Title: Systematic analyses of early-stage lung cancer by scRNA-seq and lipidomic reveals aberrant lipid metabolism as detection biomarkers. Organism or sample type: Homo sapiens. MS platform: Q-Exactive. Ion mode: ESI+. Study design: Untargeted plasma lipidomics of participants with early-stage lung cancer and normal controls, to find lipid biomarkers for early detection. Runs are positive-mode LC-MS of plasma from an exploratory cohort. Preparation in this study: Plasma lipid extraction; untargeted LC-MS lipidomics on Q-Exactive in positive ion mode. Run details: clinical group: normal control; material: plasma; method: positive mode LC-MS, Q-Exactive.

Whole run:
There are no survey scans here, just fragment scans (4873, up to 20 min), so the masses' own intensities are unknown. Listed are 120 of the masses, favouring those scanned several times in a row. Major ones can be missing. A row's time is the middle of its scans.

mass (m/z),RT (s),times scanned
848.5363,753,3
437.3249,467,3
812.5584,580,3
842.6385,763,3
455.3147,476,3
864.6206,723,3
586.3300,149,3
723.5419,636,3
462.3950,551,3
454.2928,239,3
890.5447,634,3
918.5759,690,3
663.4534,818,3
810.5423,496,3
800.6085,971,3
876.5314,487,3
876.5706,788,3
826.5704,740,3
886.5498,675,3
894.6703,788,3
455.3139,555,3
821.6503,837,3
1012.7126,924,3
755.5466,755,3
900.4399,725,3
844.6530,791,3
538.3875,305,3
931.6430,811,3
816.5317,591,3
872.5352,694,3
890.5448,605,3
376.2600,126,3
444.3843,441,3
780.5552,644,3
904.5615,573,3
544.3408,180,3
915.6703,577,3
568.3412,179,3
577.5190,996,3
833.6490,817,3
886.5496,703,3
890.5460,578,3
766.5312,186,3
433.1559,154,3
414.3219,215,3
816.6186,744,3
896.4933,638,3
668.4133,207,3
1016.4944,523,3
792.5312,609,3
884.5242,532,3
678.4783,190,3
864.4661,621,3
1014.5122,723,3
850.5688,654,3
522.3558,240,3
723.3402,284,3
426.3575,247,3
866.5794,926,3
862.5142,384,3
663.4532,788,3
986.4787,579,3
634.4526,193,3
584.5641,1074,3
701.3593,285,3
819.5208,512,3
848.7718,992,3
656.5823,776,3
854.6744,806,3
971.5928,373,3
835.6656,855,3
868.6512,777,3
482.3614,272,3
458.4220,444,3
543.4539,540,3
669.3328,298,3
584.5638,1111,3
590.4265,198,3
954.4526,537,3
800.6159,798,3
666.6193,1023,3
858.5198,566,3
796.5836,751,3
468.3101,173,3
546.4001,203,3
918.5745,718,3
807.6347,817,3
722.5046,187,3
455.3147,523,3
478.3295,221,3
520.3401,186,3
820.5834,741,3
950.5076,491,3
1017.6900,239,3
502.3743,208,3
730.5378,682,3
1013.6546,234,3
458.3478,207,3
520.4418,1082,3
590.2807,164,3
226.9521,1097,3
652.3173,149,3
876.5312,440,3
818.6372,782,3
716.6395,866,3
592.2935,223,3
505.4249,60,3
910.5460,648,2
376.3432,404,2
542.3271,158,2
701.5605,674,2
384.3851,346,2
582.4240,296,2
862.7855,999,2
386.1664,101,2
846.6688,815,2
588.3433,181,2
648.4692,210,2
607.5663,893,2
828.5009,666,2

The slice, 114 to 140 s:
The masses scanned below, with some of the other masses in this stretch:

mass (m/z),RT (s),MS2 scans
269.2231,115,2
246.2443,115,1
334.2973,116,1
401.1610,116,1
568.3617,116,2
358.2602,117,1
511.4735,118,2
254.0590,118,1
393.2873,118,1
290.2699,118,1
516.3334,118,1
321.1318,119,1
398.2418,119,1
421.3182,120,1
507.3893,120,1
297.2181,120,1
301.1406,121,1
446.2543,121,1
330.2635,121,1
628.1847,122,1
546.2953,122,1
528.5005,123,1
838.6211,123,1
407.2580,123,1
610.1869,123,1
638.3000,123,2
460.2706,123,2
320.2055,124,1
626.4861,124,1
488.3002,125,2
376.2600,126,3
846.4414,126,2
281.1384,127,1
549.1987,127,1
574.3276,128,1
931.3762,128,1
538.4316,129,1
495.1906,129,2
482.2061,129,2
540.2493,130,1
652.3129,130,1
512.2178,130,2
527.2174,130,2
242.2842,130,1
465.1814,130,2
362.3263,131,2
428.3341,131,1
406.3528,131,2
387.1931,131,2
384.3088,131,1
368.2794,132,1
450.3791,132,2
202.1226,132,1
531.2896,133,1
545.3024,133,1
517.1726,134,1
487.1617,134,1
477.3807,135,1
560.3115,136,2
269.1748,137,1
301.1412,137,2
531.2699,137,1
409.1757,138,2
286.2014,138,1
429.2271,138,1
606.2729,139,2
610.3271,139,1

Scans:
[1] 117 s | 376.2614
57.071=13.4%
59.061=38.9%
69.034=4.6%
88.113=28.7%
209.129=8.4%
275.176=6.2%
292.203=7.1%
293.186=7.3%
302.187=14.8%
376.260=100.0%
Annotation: [M+H]+ of C21H33N3O3; best candidate, uncertain: CC(C)(C)C(=O)Nc1cc(NC(=O)C(C)(C)C)cc(NC(=O)C(C)(C)C)c1. Confidence 0.64.
Peak assignments: 376.260 = C21H34N3O3+ precursor; 302.187 = C17H24N3O2+; 293.186 = C16H25N2O3+; 292.203 = C16H26N3O2+; 275.176 = C16H23N2O2+; 209.129 = C11H17N2O2+; 88.113 = C5H14N+; 69.034 = C4H5O+; 59.061 = C2H7N2+; 57.071 = C4H9+
Possible structures for C21H33N3O3 [M+H]+ (probability): CC(C)(C)C(=O)Nc1cc(NC(=O)C(C)(C)C)cc(NC(=O)C(C)(C)C)c1 (0.64); CC(C)(C)C(=O)Nc1cccc(NC(=O)C(C)(C)C)c1NC(=O)C(C)(C)C (0.04); N-[3,5-bis(2-methylbutanoylamino)phenyl]-2-methylbutanamide, CCC(C)C(=O)Nc1cc(NC(=O)C(C)CC)cc(NC(=O)C(C)CC)c1 (0.04); CC(C)CC(=O)Nc1cc(NC(=O)C(C)(C)C)cc(NC(=O)C(C)(C)C)c1 (0.03); something else (0.25)

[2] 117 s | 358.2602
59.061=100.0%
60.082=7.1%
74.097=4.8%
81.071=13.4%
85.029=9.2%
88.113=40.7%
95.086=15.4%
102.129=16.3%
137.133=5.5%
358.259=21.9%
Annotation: Tentative composition C19H36NO5+. Another ion of the same compound would help confirm this.

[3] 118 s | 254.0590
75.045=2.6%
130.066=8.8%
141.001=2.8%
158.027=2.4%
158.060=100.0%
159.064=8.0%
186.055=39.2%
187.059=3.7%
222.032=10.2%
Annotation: Tentative composition C12H13ClNO3+. Confidence 0.59.
Peak assignments: 222.032 = C11H9ClNO2+; 186.055 = C11H8NO2+; 158.060 = C10H8NO+; 130.066 = C9H8N+

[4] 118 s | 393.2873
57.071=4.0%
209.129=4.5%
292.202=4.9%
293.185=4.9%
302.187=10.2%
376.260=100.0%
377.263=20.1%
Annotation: [M+NH4]+ of C21H33N3O3; best candidate, uncertain: CC(C)(C)C(=O)Nc1cc(NC(=O)C(C)(C)C)cc(NC(=O)C(C)(C)C)c1. Confidence 0.67. Class: Benzene and substituted derivatives.
Peak assignments: 376.260 = C21H34N3O3+; 292.202 = C16H26N3O2+; 209.129 = C11H17N2O2+
Possible structures for C21H33N3O3 [M+NH4]+ (probability): CC(C)(C)C(=O)Nc1cc(NC(=O)C(C)(C)C)cc(NC(=O)C(C)(C)C)c1 (0.67); N-[3,5-bis(2-methylbutanoylamino)phenyl]-2-methylbutanamide, CCC(C)C(=O)Nc1cc(NC(=O)C(C)CC)cc(NC(=O)C(C)CC)c1 (0.05); something else (0.28)

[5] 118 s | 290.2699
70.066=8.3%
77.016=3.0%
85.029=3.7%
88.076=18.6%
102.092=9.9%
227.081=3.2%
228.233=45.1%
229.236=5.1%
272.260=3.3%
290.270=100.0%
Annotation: [M+H]+ of C16H35NO3; a weak lead is 2-[decyl-[2-(2-hydroxyethoxy)ethyl]amino]ethanol, CCCCCCCCCCN(CCO)CCOCCO or something close to it. Confidence 0.69.
Peak assignments: 290.270 = C16H36NO3+ precursor; 272.260 = C16H34NO2+; 228.233 = C14H30NO+; 102.092 = C5H12NO+; 88.076 = C4H10NO+; 85.029 = C4H5O2+; 70.066 = C4H8N+

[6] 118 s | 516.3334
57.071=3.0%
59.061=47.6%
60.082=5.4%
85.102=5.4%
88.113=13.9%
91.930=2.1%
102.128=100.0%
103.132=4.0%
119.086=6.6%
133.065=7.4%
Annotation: Low-mass fragments fit 119.086 C9H11+, 102.128 C6H16N+, 88.113 C5H14N+, 85.102 C6H13+, 60.082 C3H10N+, 59.061 C2H7N2+. No formula scored well. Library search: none.

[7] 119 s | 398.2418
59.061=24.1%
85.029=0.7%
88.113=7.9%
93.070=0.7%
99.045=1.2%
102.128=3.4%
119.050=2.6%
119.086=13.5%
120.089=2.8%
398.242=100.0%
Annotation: Elutes with scan 4, and the two masses fit one molecule, C21H33N3O3, as [M+NH4]+ there and [M+Na]+ here. That would make the ion C21H33N3NaO3+.
Peak assignments: 398.242 = C21H33N3NaO3+ precursor; 119.086 = C9H11+; 119.050 = C8H7O+; 102.128 = C6H16N+; 99.045 = C5H7O2+; 88.113 = C5H14N+; 59.061 = C2H7N2+

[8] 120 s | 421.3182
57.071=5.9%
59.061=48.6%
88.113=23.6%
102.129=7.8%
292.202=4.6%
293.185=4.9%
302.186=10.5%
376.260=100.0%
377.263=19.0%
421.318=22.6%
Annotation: Neutral losses: C2H7N to 376.260. Low-mass fragments fit 102.129 C6H16N+, 88.113 C5H14N+, 59.061 C2H7N2+, 57.071 C4H9+. Tentative formulas, best first: C23H41N4O3+ 0.09. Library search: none.

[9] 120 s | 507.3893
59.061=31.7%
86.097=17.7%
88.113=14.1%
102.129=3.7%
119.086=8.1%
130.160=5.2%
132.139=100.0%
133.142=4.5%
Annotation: Low-mass fragments fit 132.139 C7H18NO+, 130.160 C8H20N+, 119.086 C9H11+, 88.113 C5H14N+, 86.097 C5H12N+, 59.061 C2H7N2+. No formula scored well. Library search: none.

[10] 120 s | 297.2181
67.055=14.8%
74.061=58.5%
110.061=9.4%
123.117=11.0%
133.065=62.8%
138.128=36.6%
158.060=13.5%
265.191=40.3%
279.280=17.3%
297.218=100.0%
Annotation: Tentative composition C16H29N2O3+. The call may need more than this one scan. Confidence 0.57.
Peak assignments: 297.218 = C16H29N2O3+ precursor; 265.191 = C15H25N2O2+; 158.060 = C10H8NO+; 138.128 = C9H16N+; 133.065 = C9H9O+; 123.117 = C9H15+; 110.061 = C6H8NO+; 74.061 = C3H8NO+; 67.055 = C5H7+

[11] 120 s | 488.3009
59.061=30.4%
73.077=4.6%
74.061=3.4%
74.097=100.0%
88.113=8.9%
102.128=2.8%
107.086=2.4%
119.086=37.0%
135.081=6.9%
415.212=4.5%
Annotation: Low-mass fragments fit 119.086 C9H11+, 88.113 C5H14N+, 74.097 C4H12N+, 59.061 C2H7N2+. No formula scored well. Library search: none.

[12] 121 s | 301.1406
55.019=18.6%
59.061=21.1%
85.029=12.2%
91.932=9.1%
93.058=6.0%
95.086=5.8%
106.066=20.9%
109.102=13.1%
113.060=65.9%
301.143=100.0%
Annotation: Low-mass fragments fit 109.102 C8H13+, 106.066 C7H8N+, 95.086 C7H11+, 85.029 C4H5O2+, 59.061 C2H7N2+, 55.019 C3H3O+. No formula scored well. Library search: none.

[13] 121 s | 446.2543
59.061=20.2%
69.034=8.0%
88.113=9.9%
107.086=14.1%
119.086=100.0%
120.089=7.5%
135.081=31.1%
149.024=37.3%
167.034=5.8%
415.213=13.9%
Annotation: Likely formula C25H32O6 ([M+NH4]+, ion C25H36NO6+). A better scan would help confirm this. Confidence 0.83.
Peak assignments: 415.213 = C24H31O6+; 167.034 = C8H7O4+; 149.024 = C8H5O3+; 135.081 = C9H11O+; 119.086 = C9H11+; 107.086 = C8H11+; 69.034 = C4H5O+
Possible structures for C25H32O6 [M+NH4]+ (probability): Cc1ccc(C2OC(C(O)CO)C3OC(c4ccc(C)c(C)c4)OC(C)C3O2)cc1C (0.12); Cc1ccc(C2OC3COC(c4ccc(C(C)C)cc4)OC3C(C(O)CO)O2)cc1C (0.08); Cc1ccc(C2OCC3OC(c4ccc(C(C)C)cc4)OC(C(O)CO)C3O2)cc1C (0.05); something else (0.75)

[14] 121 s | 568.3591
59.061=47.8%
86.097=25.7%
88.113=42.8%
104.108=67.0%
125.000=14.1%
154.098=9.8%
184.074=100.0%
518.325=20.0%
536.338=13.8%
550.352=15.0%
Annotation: Likely formula C27H54NO9P ([M+H]+, ion C27H55NO9P+). Confidence 0.98. Class: Glycerophospholipids.
Peak assignments: 550.352 = C27H53NO8P+; 536.338 = C26H51NO8P+; 518.325 = C26H49NO7P+; 184.074 = C5H15NO4P+; 125.000 = C2H6O4P+; 104.108 = C5H14NO+; 88.113 = C5H14N+; 86.097 = C5H12N+
Possible structures for C27H54NO9P [M+H]+ (probability): COC(=O)CCCCCCCCCCCCCCCCC(=O)OCC(O)COP(=O)([O-])OCC[N+](C)(C)C (in silico) (0.14); something else (0.86)

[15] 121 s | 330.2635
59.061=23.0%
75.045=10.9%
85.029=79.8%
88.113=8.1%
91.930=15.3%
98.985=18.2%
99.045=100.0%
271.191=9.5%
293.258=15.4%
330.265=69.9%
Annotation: Lipid: CAR 11:0 (C18H35NO4, [M+H]+). Branching and the place of the chain on the backbone are not determined.
Peak assignments: 330.265 = C18H36NO4+ precursor; 271.191 = C15H27O4+; 99.045 = C5H7O2+; 88.113 = C5H14N+; 85.029 = C4H5O2+; 75.045 = C3H7O2+

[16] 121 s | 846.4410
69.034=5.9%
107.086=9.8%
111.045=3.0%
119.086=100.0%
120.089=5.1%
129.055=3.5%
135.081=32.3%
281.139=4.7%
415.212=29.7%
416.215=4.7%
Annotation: Low-mass fragments fit 119.086 C9H11+, 107.086 C8H11+. No formula scored well. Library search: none.

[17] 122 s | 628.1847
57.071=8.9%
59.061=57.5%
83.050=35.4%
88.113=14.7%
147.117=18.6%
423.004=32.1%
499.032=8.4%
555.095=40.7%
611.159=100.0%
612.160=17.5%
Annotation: Neutral losses: NH3 to 611.159. Low-mass fragments fit 88.113 C5H14N+, 59.061 C2H7N2+, 57.071 C4H9+. Tentative formulas, best first: C22H34N3O18+ 0.48. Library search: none.

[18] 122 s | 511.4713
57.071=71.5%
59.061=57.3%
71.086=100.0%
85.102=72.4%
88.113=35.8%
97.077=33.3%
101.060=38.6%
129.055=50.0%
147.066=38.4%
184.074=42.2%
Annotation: Low-mass fragments fit 97.077 C5H9N2+, 88.113 C5H14N+, 85.102 C6H13+, 71.086 C5H11+, 59.061 C2H7N2+, 57.071 C4H9+. No formula scored well. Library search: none.

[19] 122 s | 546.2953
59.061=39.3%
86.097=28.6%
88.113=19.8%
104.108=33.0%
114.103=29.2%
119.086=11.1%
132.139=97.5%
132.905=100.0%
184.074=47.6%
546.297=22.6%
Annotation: Low-mass fragments fit 132.139 C7H18NO+, 119.086 C9H11+, 104.108 C5H14NO+, 88.113 C5H14N+, 86.097 C5H12N+, 59.061 C2H7N2+. No formula scored well. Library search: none.

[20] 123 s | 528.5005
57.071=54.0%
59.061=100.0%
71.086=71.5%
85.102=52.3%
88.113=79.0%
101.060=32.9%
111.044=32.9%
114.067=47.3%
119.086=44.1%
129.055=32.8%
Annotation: Composition C32H66NO4+; not identified further. Confidence 0.95. Class: Fatty Acyls.
Peak assignments: 129.055 = C6H9O3+; 119.086 = C9H11+; 111.044 = C6H7O2+; 101.060 = C5H9O2+; 85.102 = C6H13+; 71.086 = C5H11+; 57.071 = C4H9+

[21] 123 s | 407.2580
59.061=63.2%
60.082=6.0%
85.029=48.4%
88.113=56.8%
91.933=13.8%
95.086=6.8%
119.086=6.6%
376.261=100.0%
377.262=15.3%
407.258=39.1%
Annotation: Low-mass fragments fit 95.086 C7H11+, 88.113 C5H14N+, 85.029 C4H5O2+, 60.082 C3H10N+, 59.061 C2H7N2+. No formula scored well. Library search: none.

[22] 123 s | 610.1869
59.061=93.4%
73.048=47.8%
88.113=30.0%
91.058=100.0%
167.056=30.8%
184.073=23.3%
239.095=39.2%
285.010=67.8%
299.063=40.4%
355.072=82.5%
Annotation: Reads as siloxane background ion. Confidence 0.95.

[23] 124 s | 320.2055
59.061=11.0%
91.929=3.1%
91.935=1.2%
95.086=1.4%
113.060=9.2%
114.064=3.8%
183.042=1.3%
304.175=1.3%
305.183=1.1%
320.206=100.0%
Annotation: Tentative composition C15H30NO6+. The call may need more than this one scan.

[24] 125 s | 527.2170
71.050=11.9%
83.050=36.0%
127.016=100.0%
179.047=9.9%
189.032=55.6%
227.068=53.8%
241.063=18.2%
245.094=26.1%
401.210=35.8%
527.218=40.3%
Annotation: Likely formula C22H40O10P2 ([M+H]+, ion C22H41O10P2+). Confidence 0.91.
Peak assignments: 527.218 = C22H41O10P2+ precursor; 401.210 = C20H34O6P+; 245.094 = C11H18O4P+; 241.063 = C11H14O4P+; 227.068 = C7H16O6P+; 189.032 = C7H10O4P+; 179.047 = C6H12O4P+; 127.016 = C2H8O4P+; 83.050 = C5H7O+; 71.050 = C4H7O+
Possible structures for C22H40O10P2 [M+H]+ (probability): COP(=O)(OC)OCC(CO)(CO)COP(=O)(OC)Oc1ccc(C(C)(C)C)cc1C(C)(C)C (in silico) (0.13); COP(=O)(OC)OCC(CO)(CO)COP(=O)(OC)Oc1c(C(C)(C)C)cccc1C(C)(C)C (in silico) (0.04); something else (0.83)

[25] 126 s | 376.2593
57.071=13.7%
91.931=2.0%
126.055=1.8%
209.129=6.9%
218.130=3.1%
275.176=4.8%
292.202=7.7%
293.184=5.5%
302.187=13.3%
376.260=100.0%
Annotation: Likely CC(C)(C)C(=O)Nc1cc(NC(=O)C(C)(C)C)cc(NC(=O)C(C)(C)C)c1 (C21H33N3O3, [M+H]+). Confidence 0.74. Class: Benzene and substituted derivatives.
Peak assignments: 376.260 = C21H34N3O3+ precursor; 302.187 = C17H24N3O2+; 292.202 = C16H26N3O2+ (*Nc1cc(NC(=O)C(C)(C)C)cc(NC(=O)C(C)(C)C)c1); 275.176 = C16H23N2O2+ (*c1cc(NC(=O)C(C)(C)C)cc(NC(=O)C(C)(C)C)c1); 218.130 = C12H16N3O+; 209.129 = C11H17N2O2+; 126.055 = C6H8NO2+; 57.071 = C4H9+ (*C(C)(C)C)
Possible structures for C21H33N3O3 [M+H]+ (probability): CC(C)(C)C(=O)Nc1cc(NC(=O)C(C)(C)C)cc(NC(=O)C(C)(C)C)c1 (0.74); something else (0.26)

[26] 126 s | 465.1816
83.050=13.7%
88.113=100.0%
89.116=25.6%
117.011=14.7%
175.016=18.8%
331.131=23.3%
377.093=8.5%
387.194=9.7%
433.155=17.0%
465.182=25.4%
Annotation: Tentative composition C20H35O8P2+. Another ion of the same compound would help confirm this. Some main peaks are unassigned, so the spectrum may be mixed.

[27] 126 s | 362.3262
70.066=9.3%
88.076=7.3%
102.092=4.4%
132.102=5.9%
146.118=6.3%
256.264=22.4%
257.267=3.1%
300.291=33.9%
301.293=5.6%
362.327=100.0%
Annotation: Composition C20H44NO4+; not identified further. Confidence 1.00.
Peak assignments: 362.327 = C20H44NO4+ precursor; 300.291 = C18H38NO2+; 256.264 = C16H34NO+; 146.118 = C7H16NO2+; 132.102 = C6H14NO2+; 102.092 = C5H12NO+; 88.076 = C4H10NO+; 70.066 = C4H8N+

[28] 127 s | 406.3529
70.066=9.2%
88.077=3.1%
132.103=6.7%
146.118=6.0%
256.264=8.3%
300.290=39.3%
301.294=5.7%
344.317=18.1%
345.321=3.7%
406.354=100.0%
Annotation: [M+H]+ of C22H47NO5; a weak lead is CCCCCCCCCCCCN(CCOCCO)CCOCCOCCO or something close to it. Confidence 0.70. Class: Organonitrogen compounds.
Peak assignments: 406.354 = C22H48NO5+ precursor; 344.317 = C20H42NO3+; 300.290 = C18H38NO2+; 256.264 = C16H34NO+; 146.118 = C7H16NO2+; 132.103 = C6H14NO2+; 88.077 = C4H10NO+; 70.066 = C4H8N+

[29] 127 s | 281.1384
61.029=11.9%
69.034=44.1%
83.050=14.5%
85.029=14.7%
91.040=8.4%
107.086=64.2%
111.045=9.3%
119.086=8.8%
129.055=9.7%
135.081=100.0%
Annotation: Composition C15H21O5+; not identified further. Confidence 1.00.
Peak assignments: 135.081 = C9H11O+; 129.055 = C6H9O3+; 119.086 = C9H11+; 111.045 = C6H7O2+; 107.086 = C8H11+; 91.040 = C3H7O3+; 85.029 = C4H5O2+; 83.050 = C5H7O+; 69.034 = C4H5O+; 61.029 = C2H5O2+
Possible structures for C15H22O6 [M+H-H2O]+ (probability): Cc1ccc(C2OC(CO)C(O)C(C(O)CO)O2)cc1C (0.27); Cc1ccc(C2OCC(O)C(C(O)C(O)CO)O2)cc1C (0.09); Cc1ccc(C2OCC(O)C(C(O)C(O)CO)O2)c(C)c1 (0.07); something else (0.57)

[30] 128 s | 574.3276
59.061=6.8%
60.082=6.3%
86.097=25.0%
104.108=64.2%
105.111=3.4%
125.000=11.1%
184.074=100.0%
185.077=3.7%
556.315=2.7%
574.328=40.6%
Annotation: Composition C26H54ClNO8P+; not identified further. Confidence 0.90. Class: Glycerophospholipids.
Peak assignments: 574.328 = C26H54ClNO8P+ precursor; 104.108 = C5H14NO+; 86.097 = C5H12N+; 60.082 = C3H10N+
Possible structures for C26H54ClNO8P [M]+ (probability): CCCCCCCCC(O)C(Cl)CCCCCCCC(=O)OC(CO)CO[P+]([O-])(O)OCC[N+](C)(C)C (0.14); something else (0.86)

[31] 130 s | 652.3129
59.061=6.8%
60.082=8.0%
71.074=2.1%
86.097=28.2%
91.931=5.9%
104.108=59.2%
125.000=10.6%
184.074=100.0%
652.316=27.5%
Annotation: Low-mass fragments fit 104.108 C5H14NO+, 86.097 C5H12N+, 60.082 C3H10N+, 59.061 C2H7N2+. No formula scored well. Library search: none.

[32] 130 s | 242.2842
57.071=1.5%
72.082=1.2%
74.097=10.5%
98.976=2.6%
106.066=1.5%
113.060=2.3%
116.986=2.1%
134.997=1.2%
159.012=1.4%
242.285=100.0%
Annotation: Composition C16H36N+; not identified further. Confidence 0.98. Class: Organonitrogen compounds.
Peak assignments: 242.285 = C16H36N+ precursor; 74.097 = C4H12N+; 72.082 = C4H10N+; 57.071 = C4H9+

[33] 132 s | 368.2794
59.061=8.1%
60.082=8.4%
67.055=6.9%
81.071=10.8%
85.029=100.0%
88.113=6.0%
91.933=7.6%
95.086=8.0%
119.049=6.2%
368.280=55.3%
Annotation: Composition C21H38NO4+; not identified further. Confidence 1.00. Class: Fatty Acyls.
Peak assignments: 368.280 = C21H38NO4+ precursor; 119.049 = C8H7O+; 95.086 = C7H11+; 88.113 = C5H14N+; 85.029 = C4H5O2+; 81.071 = C6H9+; 67.055 = C5H7+; 60.082 = C3H10N+

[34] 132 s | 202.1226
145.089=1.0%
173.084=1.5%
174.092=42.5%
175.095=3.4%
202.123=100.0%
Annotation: [M+H]+ of C13H15NO; best candidate, uncertain: 6-ethoxy-2,4-dimethylquinoline, CCOc1ccc2nc(C)cc(C)c2c1. Confidence 0.67. Class: Quinolines and derivatives.
Peak assignments: 202.123 = C13H16NO+ precursor; 174.092 = C11H12NO+
Possible structures for C13H15NO [M+H]+ (probability): 6-ethoxy-2,4-dimethylquinoline, CCOc1ccc2nc(C)cc(C)c2c1 (0.67); something else (0.33)

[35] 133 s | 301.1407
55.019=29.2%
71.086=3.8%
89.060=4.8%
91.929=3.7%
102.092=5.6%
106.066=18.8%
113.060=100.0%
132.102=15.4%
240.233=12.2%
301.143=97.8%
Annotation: Tentative composition C16H22NaO4+. The call may need more than this one scan. Confidence 0.60.
Peak assignments: 301.143 = C16H22NaO4+ precursor; 113.060 = C6H9O2+; 55.019 = C3H3O+

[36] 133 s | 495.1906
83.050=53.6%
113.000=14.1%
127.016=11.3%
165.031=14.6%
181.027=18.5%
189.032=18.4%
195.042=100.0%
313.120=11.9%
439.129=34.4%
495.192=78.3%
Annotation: Neutral losses: C4H8 to 439.129. Tentative formulas, best first: C21H37O9P2+ 0.27. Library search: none.

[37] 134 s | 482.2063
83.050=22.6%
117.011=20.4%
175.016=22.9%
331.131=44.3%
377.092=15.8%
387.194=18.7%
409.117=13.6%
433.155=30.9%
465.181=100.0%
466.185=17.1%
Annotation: Tentative composition C20H38NO8P2+. Confidence 0.72.
Peak assignments: 465.181 = C20H35O8P2+; 433.155 = C19H31O7P2+; 409.117 = C16H27O8P2+; 175.016 = C6H8O4P+; 83.050 = C5H7O+

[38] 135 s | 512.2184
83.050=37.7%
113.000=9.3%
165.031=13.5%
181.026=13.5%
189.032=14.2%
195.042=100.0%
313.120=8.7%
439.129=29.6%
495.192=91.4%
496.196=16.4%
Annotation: Neutral losses: NH3 to 495.192. Tentative formulas, best first: C21H40NO9P2+ 0.52. Under C21H40NO9P2+: assigned ions: 495.192 C21H37O9P2+, 439.129 C17H29O9P2+, 313.120 C15H22O5P+, 195.042 C6H12O5P+, 189.032 C7H10O4P+, 181.026 C5H10O5P+, 165.031 C5H10O4P+, 113.000 CH6O4P+, 83.050 C5H7O+. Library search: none.

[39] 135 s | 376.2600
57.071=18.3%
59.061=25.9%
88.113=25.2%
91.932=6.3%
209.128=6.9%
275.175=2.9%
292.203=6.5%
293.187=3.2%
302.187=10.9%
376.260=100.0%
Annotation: [M+H]+ of C21H33N3O3; best candidate, uncertain: CC(C)(C)C(=O)Nc1cc(NC(=O)C(C)(C)C)cc(NC(=O)C(C)(C)C)c1. Confidence 0.63. Class: Benzene and substituted derivatives.
Peak assignments: 376.260 = C21H34N3O3+ precursor; 302.187 = C17H24N3O2+; 293.187 = C16H25N2O3+; 292.203 = C16H26N3O2+; 275.175 = C16H23N2O2+; 209.128 = C11H17N2O2+; 88.113 = C5H14N+; 59.061 = C2H7N2+; 57.071 = C4H9+
Possible structures for C21H33N3O3 [M+H]+ (probability): CC(C)(C)C(=O)Nc1cc(NC(=O)C(C)(C)C)cc(NC(=O)C(C)(C)C)c1 (0.63); CC(C)(C)C(=O)Nc1cccc(NC(=O)C(C)(C)C)c1NC(=O)C(C)(C)C (0.04); N-[3,5-bis(2-methylbutanoylamino)phenyl]-2-methylbutanamide, CCC(C)C(=O)Nc1cc(NC(=O)C(C)CC)cc(NC(=O)C(C)CC)c1 (0.04); CC(C)CC(=O)Nc1cc(NC(=O)C(C)(C)C)cc(NC(=O)C(C)(C)C)c1 (0.03); something else (0.26)

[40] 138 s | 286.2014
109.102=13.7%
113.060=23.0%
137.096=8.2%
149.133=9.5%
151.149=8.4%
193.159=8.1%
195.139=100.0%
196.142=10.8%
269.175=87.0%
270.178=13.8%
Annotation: Composition C15H28NO4+; not identified further. Confidence 1.00.
Peak assignments: 269.175 = C15H25O4+; 195.139 = C12H19O2+; 193.159 = C13H21O+; 151.149 = C11H19+; 149.133 = C11H17+; 137.096 = C9H13O+; 113.060 = C6H9O2+; 109.102 = C8H13+

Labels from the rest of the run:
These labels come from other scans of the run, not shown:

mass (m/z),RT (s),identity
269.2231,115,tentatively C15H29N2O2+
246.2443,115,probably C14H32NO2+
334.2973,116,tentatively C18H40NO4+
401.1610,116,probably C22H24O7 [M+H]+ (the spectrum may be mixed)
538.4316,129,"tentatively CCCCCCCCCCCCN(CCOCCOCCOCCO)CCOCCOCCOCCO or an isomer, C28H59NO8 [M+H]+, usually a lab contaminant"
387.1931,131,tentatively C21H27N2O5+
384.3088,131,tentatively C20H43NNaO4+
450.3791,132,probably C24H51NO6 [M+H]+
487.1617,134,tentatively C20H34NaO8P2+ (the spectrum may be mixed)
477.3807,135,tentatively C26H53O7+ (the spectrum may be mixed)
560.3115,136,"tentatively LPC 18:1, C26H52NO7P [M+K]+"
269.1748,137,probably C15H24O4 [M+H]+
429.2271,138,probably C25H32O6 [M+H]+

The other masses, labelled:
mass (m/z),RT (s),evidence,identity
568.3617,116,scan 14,probably C27H54NO9P [M+H]+
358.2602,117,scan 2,tentatively C19H36NO5+
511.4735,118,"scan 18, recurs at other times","unknown (perhaps background, or a peak's tail)"
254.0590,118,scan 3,tentatively C12H13ClNO3+
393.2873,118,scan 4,"tentatively CC(C)(C)C(=O)Nc1cc(NC(=O)C(C)(C)C)cc(NC(=O)C(C)(C)C)c1, C21H33N3O3 [M+NH4]+, usually a lab contaminant"
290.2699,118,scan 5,"tentatively 2-[decyl-[2-(2-hydroxyethoxy)ethyl]amino]ethanol or an isomer, C16H35NO3 [M+H]+, usually a lab contaminant"
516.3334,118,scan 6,unknown
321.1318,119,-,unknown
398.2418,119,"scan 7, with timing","probably [M+Na]+ of the molecule that gives 393.2873 (C21H33N3O3), usually a lab contaminant"
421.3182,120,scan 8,unknown
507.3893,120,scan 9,unknown
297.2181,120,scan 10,tentatively C16H29N2O3+
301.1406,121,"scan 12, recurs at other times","unknown (perhaps background, or a peak's tail)"
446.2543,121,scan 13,probably C25H32O6 [M+NH4]+
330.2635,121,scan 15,"CAR 11:0, C18H35NO4 [M+H]+"
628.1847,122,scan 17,unknown
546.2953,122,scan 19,unknown
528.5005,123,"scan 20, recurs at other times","C32H66NO4+ (perhaps background, or a peak's tail)"
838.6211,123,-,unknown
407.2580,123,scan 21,unknown
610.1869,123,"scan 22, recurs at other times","probably a siloxane background ion (perhaps background, or a peak's tail)"
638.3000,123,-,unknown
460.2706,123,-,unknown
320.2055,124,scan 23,tentatively C15H30NO6+
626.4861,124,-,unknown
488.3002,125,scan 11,unknown
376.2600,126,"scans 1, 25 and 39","likely CC(C)(C)C(=O)Nc1cc(NC(=O)C(C)(C)C)cc(NC(=O)C(C)(C)C)c1, C21H33N3O3 [M+H]+, usually a lab contaminant"
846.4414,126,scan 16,unknown
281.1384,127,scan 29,C15H21O5+
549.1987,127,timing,probably [M+Na]+ of the molecule that gives 527.2174 (C22H40O10P2)
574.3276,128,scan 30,C26H54ClNO8P+
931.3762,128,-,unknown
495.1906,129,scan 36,unknown
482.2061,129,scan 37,tentatively C20H38NO8P2+
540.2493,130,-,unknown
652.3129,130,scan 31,unknown
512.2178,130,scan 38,unknown
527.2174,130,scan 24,probably C22H40O10P2 [M+H]+
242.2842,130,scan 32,C16H36N+
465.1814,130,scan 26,tentatively C20H35O8P2+ (the spectrum may be mixed)
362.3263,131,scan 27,C20H44NO4+
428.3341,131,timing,"probably [M+Na]+ of the molecule that gives 406.3528 (tentatively CCCCCCCCCCCCN(CCOCCO)CCOCCOCCO or an isomer), usually a lab contaminant"
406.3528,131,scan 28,"tentatively CCCCCCCCCCCCN(CCOCCO)CCOCCOCCO or an isomer, C22H47NO5 [M+H]+, usually a lab contaminant"
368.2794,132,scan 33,C21H38NO4+
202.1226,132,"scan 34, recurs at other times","tentatively 6-ethoxy-2,4-dimethylquinoline, C13H15NO [M+H]+ (perhaps background, or a peak's tail)"
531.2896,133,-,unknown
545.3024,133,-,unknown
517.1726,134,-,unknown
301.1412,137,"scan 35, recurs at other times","tentatively C16H22NaO4+ (perhaps background, or a peak's tail)"
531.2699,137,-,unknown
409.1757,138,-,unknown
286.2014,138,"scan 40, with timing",probably [M+NH4]+ of the molecule that gives 269.1748 (C15H24O4)
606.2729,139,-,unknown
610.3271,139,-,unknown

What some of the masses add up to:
- At 118 s, 2 masses probably come from one molecule, tentatively CC(C)(C)C(=O)Nc1cc(NC(=O)C(C)(C)C)cc(NC(=O)C(C)(C)C)c1 (C21H33N3O3), usually a lab contaminant: 393.2873 [M+NH4]+ and 398.2418 [M+Na]+.
- At 130 s, 2 masses probably come from one molecule, C22H40O10P2: 527.2174 [M+H]+ and 549.1987 [M+Na]+.
- At 131 s, 2 masses probably come from one molecule, tentatively CCCCCCCCCCCCN(CCOCCO)CCOCCOCCO or an isomer (C22H47NO5), usually a lab contaminant: 406.3528 [M+H]+ and 428.3341 [M+Na]+.
- At 137 s, 2 masses probably come from one molecule, C15H24O4: 269.1748 [M+H]+ and 286.2014 [M+NH4]+.